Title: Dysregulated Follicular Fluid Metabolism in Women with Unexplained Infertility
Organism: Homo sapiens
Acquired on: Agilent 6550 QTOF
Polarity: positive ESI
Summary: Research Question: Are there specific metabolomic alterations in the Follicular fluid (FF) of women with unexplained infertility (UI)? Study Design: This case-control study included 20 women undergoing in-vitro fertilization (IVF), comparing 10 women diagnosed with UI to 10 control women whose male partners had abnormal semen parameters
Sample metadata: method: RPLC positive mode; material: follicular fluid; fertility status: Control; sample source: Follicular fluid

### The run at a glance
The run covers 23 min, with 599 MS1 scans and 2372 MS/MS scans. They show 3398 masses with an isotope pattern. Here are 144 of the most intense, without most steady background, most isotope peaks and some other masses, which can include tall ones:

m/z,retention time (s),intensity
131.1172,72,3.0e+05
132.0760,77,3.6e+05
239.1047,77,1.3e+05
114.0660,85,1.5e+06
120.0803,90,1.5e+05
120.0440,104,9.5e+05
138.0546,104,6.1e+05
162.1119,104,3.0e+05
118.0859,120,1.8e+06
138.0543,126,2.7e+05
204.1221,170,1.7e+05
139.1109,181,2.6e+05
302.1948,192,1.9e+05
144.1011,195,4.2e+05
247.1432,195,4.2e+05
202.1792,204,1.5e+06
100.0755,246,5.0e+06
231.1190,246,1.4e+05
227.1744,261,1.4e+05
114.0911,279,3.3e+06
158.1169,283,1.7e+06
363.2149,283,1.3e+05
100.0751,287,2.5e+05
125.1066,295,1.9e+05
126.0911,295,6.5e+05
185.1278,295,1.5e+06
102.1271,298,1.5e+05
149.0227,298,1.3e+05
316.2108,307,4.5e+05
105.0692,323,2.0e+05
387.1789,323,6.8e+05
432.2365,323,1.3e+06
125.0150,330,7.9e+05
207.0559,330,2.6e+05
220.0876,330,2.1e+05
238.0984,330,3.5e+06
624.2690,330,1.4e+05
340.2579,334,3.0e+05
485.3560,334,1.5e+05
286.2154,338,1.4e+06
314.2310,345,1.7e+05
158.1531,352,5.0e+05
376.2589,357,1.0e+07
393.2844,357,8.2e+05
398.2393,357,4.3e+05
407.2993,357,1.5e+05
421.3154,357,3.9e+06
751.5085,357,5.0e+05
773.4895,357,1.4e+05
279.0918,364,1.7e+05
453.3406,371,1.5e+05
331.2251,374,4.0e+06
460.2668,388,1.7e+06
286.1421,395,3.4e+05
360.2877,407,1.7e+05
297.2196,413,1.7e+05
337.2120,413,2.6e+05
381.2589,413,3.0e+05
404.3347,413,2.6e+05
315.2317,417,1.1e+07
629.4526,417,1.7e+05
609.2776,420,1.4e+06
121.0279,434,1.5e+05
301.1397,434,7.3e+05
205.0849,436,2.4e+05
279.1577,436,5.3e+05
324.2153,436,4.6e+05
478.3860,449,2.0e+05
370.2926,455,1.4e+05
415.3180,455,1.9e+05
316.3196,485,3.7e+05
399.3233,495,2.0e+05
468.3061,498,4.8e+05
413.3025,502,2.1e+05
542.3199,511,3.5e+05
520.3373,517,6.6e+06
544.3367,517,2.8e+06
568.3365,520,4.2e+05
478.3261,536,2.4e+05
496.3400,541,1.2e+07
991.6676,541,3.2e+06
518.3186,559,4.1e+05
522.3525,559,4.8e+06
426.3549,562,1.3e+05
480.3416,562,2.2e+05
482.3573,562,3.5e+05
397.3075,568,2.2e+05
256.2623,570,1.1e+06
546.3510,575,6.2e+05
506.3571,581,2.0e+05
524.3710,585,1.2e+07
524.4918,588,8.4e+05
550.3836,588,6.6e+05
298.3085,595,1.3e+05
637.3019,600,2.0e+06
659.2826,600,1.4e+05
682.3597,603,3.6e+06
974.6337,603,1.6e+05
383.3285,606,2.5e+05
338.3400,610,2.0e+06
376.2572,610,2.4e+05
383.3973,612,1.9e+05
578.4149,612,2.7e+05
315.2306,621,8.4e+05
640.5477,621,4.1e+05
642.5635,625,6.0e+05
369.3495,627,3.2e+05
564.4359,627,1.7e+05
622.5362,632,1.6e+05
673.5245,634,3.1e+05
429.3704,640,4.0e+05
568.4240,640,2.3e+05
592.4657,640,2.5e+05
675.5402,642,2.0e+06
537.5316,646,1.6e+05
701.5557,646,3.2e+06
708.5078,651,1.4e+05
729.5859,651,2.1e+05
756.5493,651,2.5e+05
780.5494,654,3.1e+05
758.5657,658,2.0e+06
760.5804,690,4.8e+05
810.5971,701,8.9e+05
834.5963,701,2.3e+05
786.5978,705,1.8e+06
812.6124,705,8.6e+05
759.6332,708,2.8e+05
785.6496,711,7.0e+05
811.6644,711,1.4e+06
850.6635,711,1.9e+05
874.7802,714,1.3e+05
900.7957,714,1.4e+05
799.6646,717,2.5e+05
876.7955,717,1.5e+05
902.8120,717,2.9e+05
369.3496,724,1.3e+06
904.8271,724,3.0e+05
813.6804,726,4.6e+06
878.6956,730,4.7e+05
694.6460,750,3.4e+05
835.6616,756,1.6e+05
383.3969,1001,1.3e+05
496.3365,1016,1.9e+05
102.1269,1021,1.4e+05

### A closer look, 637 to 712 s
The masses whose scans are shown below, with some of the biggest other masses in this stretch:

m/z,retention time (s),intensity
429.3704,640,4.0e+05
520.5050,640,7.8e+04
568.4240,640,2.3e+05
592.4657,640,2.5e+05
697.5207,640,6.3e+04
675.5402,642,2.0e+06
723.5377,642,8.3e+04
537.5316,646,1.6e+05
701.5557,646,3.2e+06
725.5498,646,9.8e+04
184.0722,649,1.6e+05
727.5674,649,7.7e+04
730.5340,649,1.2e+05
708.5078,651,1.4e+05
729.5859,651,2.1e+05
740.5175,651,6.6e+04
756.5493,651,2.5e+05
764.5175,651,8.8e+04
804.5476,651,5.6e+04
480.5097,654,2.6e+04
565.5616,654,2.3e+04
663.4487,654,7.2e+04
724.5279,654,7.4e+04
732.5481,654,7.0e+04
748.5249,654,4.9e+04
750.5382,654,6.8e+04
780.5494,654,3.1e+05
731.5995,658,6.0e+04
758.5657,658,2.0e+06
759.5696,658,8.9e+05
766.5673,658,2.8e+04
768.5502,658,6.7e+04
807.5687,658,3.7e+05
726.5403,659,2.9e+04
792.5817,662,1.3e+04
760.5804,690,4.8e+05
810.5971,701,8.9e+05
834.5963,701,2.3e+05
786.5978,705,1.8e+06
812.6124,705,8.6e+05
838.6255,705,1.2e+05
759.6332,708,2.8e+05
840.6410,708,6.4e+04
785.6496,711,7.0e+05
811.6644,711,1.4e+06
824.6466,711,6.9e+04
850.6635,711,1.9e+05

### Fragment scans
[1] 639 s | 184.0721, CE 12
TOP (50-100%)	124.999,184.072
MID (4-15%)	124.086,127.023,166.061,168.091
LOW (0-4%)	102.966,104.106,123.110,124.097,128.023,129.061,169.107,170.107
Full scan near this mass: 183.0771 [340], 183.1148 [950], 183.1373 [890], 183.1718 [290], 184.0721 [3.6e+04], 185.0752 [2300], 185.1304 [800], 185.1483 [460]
Ion formula C5H15NO4P+; adduct and structure open. This scan alone may not settle the call. Confidence 0.98.
Peak assignments: 104.106 C5H14NO+ | 124.999 C2H6O4P+ | 166.061 C5H13NO3P+ | 184.072 C5H15NO4P+ precursor

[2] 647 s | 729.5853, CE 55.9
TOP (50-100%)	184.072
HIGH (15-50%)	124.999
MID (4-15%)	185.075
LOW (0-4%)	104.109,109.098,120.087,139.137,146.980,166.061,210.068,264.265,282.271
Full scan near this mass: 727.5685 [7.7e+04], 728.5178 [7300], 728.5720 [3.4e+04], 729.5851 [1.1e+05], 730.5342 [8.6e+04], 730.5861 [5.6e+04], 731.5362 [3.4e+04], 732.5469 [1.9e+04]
C41H82N2O6P+; most likely C41H81N2O6P as [M+H]+. No structure assigned. Confidence 0.99. Class: Sphingolipids.
Peak assignments: 124.999 C2H6O4P+ | 184.072 C5H15NO4P+

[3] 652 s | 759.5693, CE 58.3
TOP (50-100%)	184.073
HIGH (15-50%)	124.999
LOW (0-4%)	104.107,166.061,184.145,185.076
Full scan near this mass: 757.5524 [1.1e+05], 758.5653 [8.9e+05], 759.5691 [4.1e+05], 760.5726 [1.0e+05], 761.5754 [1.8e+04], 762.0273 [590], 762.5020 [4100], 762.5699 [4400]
Likely the lipid PC 34:2 (C42H80NO8P, [M+H]+). The selected precursor is its M+1 isotope peak. Confidence 0.77.

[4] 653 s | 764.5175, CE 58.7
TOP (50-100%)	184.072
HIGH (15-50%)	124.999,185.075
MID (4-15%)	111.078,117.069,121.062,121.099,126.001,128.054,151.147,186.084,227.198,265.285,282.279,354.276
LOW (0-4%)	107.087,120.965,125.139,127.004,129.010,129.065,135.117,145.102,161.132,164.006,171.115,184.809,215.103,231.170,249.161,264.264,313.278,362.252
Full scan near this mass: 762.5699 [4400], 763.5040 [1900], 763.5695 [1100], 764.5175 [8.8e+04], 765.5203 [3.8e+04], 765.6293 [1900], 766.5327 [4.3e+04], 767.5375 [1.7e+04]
Best ion formula, uncertain: C43H75NO8P+. This scan alone may not settle the call. Confidence 0.75.
Peak assignments: 117.069 C9H9+ | 124.999 C2H6O4P+ | 151.147 C11H19+ | 184.072 C5H15NO4P+

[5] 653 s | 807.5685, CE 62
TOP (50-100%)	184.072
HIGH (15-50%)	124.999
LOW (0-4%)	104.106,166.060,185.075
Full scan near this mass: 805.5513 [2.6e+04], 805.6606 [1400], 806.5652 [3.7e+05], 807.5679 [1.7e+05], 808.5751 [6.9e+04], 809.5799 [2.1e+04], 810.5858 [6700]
Likely the lipid PC 38:6 (C46H80NO8P, [M+H]+). The selected precursor is its M+1 isotope peak. Confidence 0.88.

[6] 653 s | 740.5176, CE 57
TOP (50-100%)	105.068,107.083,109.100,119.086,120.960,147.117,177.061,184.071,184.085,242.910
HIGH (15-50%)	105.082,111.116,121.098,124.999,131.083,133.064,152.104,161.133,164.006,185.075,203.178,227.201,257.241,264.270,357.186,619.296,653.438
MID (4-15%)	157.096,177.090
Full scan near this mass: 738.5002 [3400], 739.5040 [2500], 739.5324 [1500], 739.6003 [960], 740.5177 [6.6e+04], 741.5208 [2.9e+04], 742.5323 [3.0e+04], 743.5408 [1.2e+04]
Best ion formula, uncertain: C41H75NO8P+. This scan alone may not settle the call.

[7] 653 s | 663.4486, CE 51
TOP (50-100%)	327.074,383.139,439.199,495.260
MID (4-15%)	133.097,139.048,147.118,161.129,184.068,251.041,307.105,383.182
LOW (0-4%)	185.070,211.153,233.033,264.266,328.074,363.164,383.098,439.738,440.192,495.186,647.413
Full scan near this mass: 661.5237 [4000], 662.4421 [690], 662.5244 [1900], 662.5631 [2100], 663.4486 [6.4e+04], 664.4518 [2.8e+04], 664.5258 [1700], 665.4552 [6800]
Likely Tris(2,4-di-tert-butylphenyl)phosphate, CC(C)(C)c1ccc(OP(=O)(Oc2ccc(C(C)(C)C)cc2C(C)(C)C)Oc2ccc(C(C)(C)C)cc2C(C)(C)C)c(C(C)(C)C)c1 (C42H63O4P, [M+H]+). This scan alone may not settle the call. Confidence 0.77.
Peak assignments: 383.139 C22H24O4P+ | 439.199 C26H32O4P+ | 495.260 C30H40O4P+
Chance of each structure for C42H63O4P [M+H]+: Tris(2,4-di-tert-butylphenyl)phosphate, CC(C)(C)c1ccc(OP(=O)(Oc2ccc(C(C)(C)C)cc2C(C)(C)C)Oc2ccc(C(C)(C)C)cc2C(C)(C)C)c(C(C)(C)C)c1: 77% | tris(3,5-ditert-butylphenyl) phosphate, CC(C)(C)c1cc(OP(=O)(Oc2cc(C(C)(C)C)cc(C(C)(C)C)c2)Oc2cc(C(C)(C)C)cc(C(C)(C)C)c2)cc(C(C)(C)C)c1: 3% | not listed: 20%

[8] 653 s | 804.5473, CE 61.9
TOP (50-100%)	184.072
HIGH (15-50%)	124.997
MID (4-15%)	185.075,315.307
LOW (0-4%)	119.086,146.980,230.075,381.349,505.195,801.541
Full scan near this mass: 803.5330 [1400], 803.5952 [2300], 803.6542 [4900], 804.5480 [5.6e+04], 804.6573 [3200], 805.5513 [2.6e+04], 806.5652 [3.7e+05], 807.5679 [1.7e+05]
Lipid PC 38:7 (C46H78NO8P, [M+H]+); chains and positions are not fixed. This scan alone may not settle the call. Confidence 0.93.
Peak assignments: 184.072 C5H15NO4P+

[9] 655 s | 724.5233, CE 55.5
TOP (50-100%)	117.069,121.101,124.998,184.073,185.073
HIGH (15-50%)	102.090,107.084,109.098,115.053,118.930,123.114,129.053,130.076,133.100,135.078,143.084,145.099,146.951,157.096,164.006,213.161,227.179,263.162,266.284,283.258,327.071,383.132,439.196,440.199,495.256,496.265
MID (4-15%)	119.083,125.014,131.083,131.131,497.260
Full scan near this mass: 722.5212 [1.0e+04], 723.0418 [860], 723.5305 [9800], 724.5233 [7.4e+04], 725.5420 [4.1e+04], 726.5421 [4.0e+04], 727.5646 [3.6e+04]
Best ion formula, uncertain: C41H75NO7P+. Confidence 0.84. Class: Glycerophospholipids.
Peak assignments: 115.053 C9H7+ | 117.069 C9H9+ | 121.101 C9H13+ | 124.998 C2H6O4P+ | 129.053 C6H9O3+ | 130.076 C10H10+• | 133.100 C10H13+ | 143.084 C11H11+ | 184.073 C5H15NO4P+ | 213.161 C16H21+ | 227.179 C17H23+ | 263.162 C16H23O3+ | 266.284 C18H36N+

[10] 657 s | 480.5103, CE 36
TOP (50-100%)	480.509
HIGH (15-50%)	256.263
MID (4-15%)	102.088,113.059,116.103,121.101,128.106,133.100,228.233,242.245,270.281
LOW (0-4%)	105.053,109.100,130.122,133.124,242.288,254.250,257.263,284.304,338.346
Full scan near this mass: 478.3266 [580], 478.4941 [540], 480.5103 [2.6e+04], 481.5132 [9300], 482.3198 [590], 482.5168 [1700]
Likely N-hexadecylhexadecanamide, CCCCCCCCCCCCCCCCNC(=O)CCCCCCCCCCCCCCC or a close isomer (C32H65NO, [M+H]+).

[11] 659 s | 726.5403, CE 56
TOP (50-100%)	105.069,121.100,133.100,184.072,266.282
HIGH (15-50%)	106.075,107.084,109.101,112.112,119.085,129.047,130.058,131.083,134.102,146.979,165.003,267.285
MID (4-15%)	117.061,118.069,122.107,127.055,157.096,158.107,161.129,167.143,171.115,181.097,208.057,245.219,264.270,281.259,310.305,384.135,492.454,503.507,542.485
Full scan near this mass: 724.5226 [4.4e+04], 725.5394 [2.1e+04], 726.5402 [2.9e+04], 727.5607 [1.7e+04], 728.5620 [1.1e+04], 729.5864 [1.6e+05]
Best ion formula, uncertain: C41H77NO7P+. Confidence 0.61. Class: Glycerophospholipids.
Peak assignments: 105.069 C8H9+ | 107.084 C8H11+ | 109.101 C8H13+ | 119.085 C9H11+ | 121.100 C9H13+ | 133.100 C10H13+ | 171.115 C13H15+ | 181.097 C7H18O3P+ | 184.072 C5H15NO4P+ | 266.282 C18H36N+

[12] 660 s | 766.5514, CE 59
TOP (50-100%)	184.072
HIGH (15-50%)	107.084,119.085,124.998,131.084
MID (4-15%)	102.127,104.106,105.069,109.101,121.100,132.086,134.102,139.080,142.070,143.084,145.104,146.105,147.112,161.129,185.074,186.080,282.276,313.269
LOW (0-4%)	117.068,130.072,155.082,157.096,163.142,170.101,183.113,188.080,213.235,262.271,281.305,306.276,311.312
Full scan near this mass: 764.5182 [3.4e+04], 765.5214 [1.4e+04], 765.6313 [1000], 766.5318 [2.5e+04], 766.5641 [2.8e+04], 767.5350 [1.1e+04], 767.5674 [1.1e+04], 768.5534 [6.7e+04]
Small ions: 143.084 C11H11+, 131.084 C10H11+, 121.100 C9H13+, 119.085 C9H11+, 109.101 C8H13+, 107.084 C8H11+, 105.069 C8H9+, 102.127 C6H16N+.

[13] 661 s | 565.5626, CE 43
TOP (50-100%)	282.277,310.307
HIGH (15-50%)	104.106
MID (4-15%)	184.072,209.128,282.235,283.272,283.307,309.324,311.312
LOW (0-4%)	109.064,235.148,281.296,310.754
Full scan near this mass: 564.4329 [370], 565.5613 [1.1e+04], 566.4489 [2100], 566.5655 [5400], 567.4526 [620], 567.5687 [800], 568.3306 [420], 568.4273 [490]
[M+H]+ of C36H72N2O2; a weak lead is N-[2-(hexadecanoylamino)ethyl]octadecanamide, CCCCCCCCCCCCCCCCCC(=O)NCCNC(=O)CCCCCCCCCCCCCCC or something close to it. Confidence 0.52. Class: Fatty Acyls.
Peak assignments: 104.106 C5H14NO+ | 282.277 C18H36NO+ | 283.272 C17H35N2O+ | 309.324 C20H41N2+ | 310.307 C20H40NO+
Chance of each structure for C36H72N2O2 [M+H]+: N-[2-(hexadecanoylamino)ethyl]octadecanamide, CCCCCCCCCCCCCCCCCC(=O)NCCNC(=O)CCCCCCCCCCCCCCC: 43% | not listed: 57%

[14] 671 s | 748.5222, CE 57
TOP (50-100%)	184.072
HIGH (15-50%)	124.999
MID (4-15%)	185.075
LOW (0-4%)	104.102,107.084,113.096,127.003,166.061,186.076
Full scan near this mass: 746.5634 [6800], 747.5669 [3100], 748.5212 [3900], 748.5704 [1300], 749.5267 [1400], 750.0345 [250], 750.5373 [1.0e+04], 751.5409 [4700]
Best ion formula, uncertain: C43H75NO7P+.
Peak assignments: 124.999 C2H6O4P+ | 184.072 C5H15NO4P+

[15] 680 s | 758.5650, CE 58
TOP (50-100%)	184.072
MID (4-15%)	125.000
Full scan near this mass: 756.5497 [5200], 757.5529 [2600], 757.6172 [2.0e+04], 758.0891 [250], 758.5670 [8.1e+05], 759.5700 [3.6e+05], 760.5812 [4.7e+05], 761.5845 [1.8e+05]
C42H81NO8P+; most likely C42H80NO8P as [M+H]+. No structure assigned. Confidence 0.99.
Peak assignments: 125.000 C2H6O4P+ | 184.072 C5H15NO4P+

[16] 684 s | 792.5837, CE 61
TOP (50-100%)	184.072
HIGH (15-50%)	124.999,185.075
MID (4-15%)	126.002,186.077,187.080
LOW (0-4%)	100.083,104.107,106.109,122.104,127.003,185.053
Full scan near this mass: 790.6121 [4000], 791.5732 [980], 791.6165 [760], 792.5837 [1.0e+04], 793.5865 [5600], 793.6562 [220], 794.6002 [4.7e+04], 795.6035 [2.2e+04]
C46H83NO7P+; most likely C46H82NO7P as [M+H]+. No structure assigned. Confidence 0.86. Class: Glycerophospholipids.
Peak assignments: 124.999 C2H6O4P+ | 184.072 C5H15NO4P+

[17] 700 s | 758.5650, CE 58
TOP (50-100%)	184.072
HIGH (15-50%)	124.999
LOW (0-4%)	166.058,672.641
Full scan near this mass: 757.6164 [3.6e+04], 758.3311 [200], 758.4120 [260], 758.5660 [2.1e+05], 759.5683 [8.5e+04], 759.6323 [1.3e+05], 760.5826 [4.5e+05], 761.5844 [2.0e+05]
C42H81NO8P+; most likely C42H80NO8P as [M+H]+. No structure assigned. Confidence 0.99. Class: Glycerophospholipids.
Peak assignments: 124.999 C2H6O4P+ | 184.072 C5H15NO4P+

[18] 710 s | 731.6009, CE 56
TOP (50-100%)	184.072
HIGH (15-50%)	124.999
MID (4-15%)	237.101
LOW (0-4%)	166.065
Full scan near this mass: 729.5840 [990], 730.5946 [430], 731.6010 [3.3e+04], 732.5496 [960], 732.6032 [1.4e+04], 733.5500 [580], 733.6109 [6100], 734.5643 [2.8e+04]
Ion formula C41H84N2O6P+; adduct and structure open. Confidence 1.00. Class: Sphingolipids.
Peak assignments: 124.999 C2H6O4P+ | 184.072 C5H15NO4P+

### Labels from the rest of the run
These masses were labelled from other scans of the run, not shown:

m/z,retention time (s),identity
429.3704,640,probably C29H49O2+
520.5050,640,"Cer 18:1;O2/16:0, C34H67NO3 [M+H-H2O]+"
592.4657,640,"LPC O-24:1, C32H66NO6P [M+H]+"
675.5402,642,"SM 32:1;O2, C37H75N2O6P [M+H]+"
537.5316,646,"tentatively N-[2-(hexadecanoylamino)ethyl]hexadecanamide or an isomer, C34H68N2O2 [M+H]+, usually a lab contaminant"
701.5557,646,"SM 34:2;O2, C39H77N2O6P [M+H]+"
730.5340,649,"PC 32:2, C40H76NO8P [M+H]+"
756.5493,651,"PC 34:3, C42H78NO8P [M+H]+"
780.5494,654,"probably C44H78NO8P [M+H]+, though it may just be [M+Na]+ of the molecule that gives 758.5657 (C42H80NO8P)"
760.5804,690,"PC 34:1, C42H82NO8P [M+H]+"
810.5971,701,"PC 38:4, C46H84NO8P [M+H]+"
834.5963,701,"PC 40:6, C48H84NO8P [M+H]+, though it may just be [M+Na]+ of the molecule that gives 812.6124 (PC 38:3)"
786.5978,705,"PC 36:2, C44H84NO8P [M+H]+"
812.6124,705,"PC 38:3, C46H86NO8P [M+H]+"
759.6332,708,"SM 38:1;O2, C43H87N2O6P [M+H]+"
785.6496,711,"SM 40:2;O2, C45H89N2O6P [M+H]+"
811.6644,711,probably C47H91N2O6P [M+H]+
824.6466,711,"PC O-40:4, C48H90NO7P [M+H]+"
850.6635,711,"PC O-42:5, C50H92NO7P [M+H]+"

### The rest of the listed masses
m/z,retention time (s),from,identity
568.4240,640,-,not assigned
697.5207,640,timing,probably [M+Na]+ of the molecule that gives 675.5402 (SM 32:1;O2)
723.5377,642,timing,probably [M+Na]+ of the molecule that gives 701.5557 (SM 34:2;O2)
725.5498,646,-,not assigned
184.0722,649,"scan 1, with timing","C5H15NO4P+, probably an in-source fragment of the molecule that gives 729.5859 (C41H81N2O6P)"
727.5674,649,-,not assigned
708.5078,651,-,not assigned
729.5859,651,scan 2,probably C41H81N2O6P [M+H]+
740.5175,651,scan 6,tentatively C41H75NO8P+
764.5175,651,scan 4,tentatively C43H75NO8P+
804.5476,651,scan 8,"likely PC 38:7, C46H78NO8P [M+H]+"
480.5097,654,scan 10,"likely N-hexadecylhexadecanamide or an isomer, C32H65NO [M+H]+, usually a lab contaminant"
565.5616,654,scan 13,"tentatively N-[2-(hexadecanoylamino)ethyl]octadecanamide or an isomer, C36H72N2O2 [M+H]+, usually a lab contaminant"
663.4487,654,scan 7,"likely Tris(2,4-di-tert-butylphenyl)phosphate, C42H63O4P [M+H]+, usually a lab contaminant"
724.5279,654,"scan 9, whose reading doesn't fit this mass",not assigned
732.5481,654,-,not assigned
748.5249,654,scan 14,tentatively C43H75NO7P+
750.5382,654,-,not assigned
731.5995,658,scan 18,C41H84N2O6P+
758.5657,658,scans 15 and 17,probably C42H80NO8P [M+H]+
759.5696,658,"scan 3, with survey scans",probably an isotope peak of 758.5657
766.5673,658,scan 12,not assigned
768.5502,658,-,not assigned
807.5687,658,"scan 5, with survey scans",probably an isotope peak of 806.5658
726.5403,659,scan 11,tentatively C41H77NO7P+
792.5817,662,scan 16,probably C46H82NO7P [M+H]+
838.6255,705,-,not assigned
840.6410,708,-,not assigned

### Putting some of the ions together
- At 642 s, 2 masses probably come from one molecule, SM 32:1;O2 (C37H75N2O6P): 675.5402 [M+H]+ and 697.5207 [M+Na]+.
- At 646 s, 2 masses probably come from one molecule, SM 34:2;O2 (C39H77N2O6P): 701.5557 [M+H]+ and 723.5377 [M+Na]+.
- At 651 s, 2 masses probably come from one molecule, C41H81N2O6P: 729.5859 [M+H]+ and 184.0722 fragment.